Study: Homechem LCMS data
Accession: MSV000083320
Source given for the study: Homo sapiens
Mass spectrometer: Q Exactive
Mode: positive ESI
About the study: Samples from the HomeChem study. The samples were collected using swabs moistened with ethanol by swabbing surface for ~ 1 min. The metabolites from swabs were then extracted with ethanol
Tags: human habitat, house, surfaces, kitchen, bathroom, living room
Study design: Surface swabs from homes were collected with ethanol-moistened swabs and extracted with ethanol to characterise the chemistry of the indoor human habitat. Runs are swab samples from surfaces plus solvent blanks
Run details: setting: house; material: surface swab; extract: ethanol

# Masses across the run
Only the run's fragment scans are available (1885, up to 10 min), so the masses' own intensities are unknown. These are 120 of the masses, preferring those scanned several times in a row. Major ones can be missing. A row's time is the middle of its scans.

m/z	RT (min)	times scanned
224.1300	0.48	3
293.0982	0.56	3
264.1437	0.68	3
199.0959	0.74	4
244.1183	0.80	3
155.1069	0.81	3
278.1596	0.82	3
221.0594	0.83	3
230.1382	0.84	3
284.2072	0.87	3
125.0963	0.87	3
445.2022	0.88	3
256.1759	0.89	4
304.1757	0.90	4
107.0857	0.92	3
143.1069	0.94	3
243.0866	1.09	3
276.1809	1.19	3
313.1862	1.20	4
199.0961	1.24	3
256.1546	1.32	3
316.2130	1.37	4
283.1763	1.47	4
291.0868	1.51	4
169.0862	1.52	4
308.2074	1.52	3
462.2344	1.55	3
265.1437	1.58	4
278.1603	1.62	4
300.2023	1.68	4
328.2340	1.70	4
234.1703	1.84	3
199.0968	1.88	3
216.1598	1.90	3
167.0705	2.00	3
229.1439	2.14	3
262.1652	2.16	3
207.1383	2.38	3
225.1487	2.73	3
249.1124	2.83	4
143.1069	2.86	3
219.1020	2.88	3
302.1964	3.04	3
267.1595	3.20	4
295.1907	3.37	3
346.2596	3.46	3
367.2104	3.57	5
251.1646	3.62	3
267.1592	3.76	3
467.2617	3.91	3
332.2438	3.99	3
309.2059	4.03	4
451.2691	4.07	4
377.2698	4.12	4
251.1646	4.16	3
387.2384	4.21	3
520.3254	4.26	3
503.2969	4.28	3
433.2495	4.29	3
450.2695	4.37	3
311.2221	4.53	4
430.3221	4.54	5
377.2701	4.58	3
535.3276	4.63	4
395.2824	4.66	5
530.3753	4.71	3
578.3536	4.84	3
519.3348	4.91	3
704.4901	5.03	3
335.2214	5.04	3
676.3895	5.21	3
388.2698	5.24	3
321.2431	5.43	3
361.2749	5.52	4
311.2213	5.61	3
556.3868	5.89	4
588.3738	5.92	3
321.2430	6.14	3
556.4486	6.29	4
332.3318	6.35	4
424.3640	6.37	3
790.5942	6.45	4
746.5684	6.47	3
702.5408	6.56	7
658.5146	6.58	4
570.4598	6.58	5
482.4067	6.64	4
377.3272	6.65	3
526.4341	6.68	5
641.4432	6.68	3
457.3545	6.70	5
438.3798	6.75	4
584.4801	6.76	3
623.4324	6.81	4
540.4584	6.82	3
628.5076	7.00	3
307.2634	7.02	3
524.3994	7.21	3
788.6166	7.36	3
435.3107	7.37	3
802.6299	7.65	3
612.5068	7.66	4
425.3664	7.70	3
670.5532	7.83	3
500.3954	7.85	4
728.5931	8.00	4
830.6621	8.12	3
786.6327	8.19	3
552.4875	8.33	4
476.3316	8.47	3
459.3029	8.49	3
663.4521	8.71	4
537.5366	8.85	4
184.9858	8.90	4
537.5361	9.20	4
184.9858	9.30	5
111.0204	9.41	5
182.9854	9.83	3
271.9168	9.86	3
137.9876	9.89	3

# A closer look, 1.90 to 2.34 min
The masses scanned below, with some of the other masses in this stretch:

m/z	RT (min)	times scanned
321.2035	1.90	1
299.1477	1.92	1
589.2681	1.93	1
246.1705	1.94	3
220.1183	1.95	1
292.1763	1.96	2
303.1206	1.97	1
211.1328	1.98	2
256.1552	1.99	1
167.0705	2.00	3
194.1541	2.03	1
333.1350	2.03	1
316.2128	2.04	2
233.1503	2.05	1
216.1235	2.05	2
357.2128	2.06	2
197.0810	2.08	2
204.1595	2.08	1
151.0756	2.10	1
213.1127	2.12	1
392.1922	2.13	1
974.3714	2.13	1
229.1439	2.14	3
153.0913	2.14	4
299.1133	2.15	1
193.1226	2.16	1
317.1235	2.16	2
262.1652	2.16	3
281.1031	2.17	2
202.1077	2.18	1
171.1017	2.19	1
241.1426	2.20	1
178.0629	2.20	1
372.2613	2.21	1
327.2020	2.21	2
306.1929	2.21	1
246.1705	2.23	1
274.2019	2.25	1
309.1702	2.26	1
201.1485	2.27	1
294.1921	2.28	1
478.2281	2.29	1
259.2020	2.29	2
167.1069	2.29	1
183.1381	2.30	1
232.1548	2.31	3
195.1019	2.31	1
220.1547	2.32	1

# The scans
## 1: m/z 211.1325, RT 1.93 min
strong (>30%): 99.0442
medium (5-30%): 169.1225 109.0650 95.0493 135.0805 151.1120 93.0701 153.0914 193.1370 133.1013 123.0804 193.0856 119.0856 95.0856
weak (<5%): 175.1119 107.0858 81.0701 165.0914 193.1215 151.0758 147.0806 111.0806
The ion is C12H19O3+.

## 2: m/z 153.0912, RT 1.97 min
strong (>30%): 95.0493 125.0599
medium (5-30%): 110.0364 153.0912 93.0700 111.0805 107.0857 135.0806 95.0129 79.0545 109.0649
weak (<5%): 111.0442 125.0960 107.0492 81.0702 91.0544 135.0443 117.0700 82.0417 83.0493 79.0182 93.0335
The ion is C9H13O2+.

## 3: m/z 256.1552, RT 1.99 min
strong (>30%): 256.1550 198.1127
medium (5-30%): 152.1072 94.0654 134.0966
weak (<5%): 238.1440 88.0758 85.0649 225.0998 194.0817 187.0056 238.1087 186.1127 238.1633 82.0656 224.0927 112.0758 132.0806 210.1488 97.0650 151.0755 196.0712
The ion is C13H22NO4+.

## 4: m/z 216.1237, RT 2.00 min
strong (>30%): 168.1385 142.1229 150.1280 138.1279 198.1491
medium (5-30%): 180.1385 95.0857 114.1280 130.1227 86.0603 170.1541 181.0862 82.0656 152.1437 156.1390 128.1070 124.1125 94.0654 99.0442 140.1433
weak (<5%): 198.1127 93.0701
Neutral losses: C2H2O3 to 142.1229, C3H2O3 to 130.1227. The ion is C10H18NO4+.

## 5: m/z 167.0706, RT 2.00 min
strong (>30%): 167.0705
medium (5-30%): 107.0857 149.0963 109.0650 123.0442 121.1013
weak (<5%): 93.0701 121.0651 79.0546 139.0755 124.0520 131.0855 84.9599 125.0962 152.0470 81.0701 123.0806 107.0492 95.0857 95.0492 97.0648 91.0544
Neutral losses: CO to 139.0755, CH2O2 to 121.0651, C2H2O3 to 93.0701, C3H2O3 to 81.0701. Likely formula C9H10O3 ([M+H]+, ion C9H11O3+).

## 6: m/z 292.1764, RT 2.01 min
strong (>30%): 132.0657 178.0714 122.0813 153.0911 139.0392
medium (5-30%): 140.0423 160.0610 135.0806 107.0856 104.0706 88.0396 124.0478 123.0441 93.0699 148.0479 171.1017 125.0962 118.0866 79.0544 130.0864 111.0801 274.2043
Likely formula C13H25NO6 ([M+H]+, ion C13H26NO6+). This scan alone may not settle the call.

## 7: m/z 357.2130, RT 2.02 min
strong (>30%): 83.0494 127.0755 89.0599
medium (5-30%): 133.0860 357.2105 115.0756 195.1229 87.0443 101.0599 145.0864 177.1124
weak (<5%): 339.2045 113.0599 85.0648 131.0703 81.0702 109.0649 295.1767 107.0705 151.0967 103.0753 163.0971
Likely formula C15H32O9 ([M+H]+, ion C15H33O9+).

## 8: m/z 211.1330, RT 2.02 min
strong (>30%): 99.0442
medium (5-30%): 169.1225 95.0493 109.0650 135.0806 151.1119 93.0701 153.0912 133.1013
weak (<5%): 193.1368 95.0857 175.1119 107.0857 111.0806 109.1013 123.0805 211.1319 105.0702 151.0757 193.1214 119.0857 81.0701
The ion is C12H19O3+.

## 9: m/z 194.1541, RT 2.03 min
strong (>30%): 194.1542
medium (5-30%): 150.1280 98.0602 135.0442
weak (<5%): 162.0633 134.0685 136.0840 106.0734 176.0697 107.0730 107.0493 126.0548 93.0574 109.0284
Ion formula probably C12H20NO+. The call may need more than this one scan.
Structure candidates for C12H19NO [M+H]+, most likely first: 1-azatricyclo[7.3.1.05,13]tridecan-2-one, O=C1CCC2CCCC3CCCN1C32, p=0.12; something else, p=0.88

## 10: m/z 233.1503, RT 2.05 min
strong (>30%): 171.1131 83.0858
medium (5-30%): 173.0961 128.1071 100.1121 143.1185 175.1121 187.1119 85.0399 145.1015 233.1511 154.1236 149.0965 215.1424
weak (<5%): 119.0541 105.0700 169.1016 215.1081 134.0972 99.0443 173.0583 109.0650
[M+H]+ of C10H20N2O4; best candidate, uncertain: 2-hydroxyethyl N-(6-formamidohexyl)carbamate, O=CNCCCCCCNC(=O)OCCO. Likely class: Carboxylic acids and derivatives.
Structure candidates for C10H20N2O4 [M+H]+, most likely first: 2-hydroxyethyl N-(6-formamidohexyl)carbamate, O=CNCCCCCCNC(=O)OCCO, p=0.51; something else, p=0.49

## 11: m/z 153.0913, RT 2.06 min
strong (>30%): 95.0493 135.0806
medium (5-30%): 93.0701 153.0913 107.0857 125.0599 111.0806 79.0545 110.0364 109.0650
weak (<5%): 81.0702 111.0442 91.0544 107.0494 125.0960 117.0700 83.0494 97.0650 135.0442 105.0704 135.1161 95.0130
The ion is C9H13O2+.

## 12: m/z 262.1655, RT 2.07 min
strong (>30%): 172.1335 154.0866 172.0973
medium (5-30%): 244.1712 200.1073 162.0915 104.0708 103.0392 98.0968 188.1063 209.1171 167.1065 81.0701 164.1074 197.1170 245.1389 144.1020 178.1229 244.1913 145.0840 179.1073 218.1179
Neutral losses: NH3 to 245.1389. The ion is C12H24NO5+. This scan alone may not settle the call.

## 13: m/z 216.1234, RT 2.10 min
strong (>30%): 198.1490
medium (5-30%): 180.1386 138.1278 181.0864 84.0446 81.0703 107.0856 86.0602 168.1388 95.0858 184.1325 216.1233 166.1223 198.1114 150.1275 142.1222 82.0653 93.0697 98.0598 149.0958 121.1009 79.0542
Neutral losses: H2O + NH3 to 181.0864. The ion is C10H18NO4+.

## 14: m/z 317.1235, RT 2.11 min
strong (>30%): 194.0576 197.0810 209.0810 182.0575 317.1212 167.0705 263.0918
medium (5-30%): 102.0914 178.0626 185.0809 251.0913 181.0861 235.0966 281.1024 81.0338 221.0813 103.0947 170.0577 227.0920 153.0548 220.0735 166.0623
Likely formula C14H20O8 ([M+H]+, ion C14H21O8+).

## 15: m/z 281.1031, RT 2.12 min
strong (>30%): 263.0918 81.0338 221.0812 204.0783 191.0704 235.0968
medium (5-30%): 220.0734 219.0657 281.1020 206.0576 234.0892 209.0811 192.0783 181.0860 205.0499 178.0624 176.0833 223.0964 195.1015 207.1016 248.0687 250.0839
Comes out with scan 14, and together they fit one molecule, C14H20O8, as [M+H]+ there and [M+H-2H2O]+ here. That would make the ion C14H17O6+.

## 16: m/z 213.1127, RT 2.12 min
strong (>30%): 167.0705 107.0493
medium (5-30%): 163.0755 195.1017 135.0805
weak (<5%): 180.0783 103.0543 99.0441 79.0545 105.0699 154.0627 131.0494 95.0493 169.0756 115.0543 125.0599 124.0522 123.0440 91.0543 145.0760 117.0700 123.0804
The ion is C11H17O4+.

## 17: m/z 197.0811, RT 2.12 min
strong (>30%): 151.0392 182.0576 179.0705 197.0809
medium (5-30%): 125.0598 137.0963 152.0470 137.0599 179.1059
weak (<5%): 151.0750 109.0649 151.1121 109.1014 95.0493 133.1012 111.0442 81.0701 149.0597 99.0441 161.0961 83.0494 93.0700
The ion is C10H13O4+.

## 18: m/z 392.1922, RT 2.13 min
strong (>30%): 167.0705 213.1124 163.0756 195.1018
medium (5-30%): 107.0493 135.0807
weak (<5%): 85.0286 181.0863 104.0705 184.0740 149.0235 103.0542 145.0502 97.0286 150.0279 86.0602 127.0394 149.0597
[M+NH4]+ of C17H26O9; a weak lead is Dihydrosyringin, COc1cc(CCCO)cc(OC)c1OC1OC(CO)C(O)C(O)C1O or something close to it.

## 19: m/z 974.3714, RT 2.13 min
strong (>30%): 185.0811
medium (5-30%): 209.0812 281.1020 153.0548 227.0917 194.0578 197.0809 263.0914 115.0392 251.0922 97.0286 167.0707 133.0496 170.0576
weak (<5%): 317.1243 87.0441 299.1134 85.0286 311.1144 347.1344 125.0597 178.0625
Ion formula probably C40H64NO26+.

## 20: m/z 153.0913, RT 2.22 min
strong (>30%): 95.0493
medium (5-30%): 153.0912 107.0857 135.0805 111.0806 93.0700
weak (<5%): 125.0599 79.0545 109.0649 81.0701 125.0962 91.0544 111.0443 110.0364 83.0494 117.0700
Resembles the [M+H]+ spectrum of 2-Propylphenol (CCCc1ccccc1O, m/z 137.0961); the precursor differs by +O. That gives C9H12O2 ([M+H]+). Likely change: an extra oxygen (hydroxylated or oxidized form). Treat the relationship as a lead only.

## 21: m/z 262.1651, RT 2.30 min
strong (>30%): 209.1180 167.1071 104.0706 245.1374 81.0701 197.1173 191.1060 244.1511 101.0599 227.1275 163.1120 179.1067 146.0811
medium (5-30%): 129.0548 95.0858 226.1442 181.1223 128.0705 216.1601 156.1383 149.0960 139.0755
The ion is C12H24NO5+.

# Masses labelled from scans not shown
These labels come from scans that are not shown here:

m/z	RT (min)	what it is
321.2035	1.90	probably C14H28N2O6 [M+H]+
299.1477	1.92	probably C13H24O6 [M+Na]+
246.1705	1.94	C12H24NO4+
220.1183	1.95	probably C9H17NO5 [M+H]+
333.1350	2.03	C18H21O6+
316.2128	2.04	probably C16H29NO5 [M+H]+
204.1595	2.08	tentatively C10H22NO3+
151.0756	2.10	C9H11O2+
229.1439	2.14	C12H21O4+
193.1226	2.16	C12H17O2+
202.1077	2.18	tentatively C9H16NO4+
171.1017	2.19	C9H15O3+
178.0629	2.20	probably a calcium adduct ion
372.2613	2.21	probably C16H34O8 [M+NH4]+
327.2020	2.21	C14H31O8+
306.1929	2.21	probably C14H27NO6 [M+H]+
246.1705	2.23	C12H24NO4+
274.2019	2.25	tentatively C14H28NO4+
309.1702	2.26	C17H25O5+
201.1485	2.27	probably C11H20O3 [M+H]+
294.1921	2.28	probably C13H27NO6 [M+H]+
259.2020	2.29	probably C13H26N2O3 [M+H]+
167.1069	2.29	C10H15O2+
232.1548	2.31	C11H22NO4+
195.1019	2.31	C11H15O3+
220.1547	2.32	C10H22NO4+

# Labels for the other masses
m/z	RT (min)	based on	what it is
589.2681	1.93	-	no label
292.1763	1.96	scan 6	probably C13H25NO6 [M+H]+
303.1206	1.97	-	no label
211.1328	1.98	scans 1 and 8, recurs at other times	C12H19O3+ (perhaps background, or a peak's tail)
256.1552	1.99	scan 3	C13H22NO4+
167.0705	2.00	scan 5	probably C9H10O3 [M+H]+
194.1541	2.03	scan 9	tentatively C12H20NO+
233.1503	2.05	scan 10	tentatively 2-hydroxyethyl N-(6-formamidohexyl)carbamate, C10H20N2O4 [M+H]+
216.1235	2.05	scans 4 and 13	probably C10H18NO4+
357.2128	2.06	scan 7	probably C15H32O9 [M+H]+
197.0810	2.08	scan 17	C10H13O4+
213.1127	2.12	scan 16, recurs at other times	C11H17O4+ (perhaps background, or a peak's tail)
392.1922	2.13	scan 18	tentatively Dihydrosyringin or an isomer, C17H26O9 [M+NH4]+
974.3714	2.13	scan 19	tentatively C40H64NO26+
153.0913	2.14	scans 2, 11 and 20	probably C9H12O2 [M+H]+
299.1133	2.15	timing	probably [M+H-H2O]+ of the molecule that gives 317.1235 (C14H20O8)
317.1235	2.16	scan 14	probably C14H20O8 [M+H]+
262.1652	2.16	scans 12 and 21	probably C12H24NO5+
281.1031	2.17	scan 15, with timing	probably [M+H-2H2O]+ of the molecule that gives 317.1235 (C14H20O8)
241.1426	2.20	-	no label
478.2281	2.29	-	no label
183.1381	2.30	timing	probably [M+H-H2O]+ of the molecule that gives 201.1485 (C11H20O3)

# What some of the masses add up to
- At 2.16 min, 3 masses probably come from one molecule, C14H20O8: 317.1235 [M+H]+, 299.1133 [M+H-H2O]+ and 281.1031 [M+H-2H2O]+.
- At 2.27 min, 2 masses probably come from one molecule, C11H20O3: 201.1485 [M+H]+ and 183.1381 [M+H-H2O]+.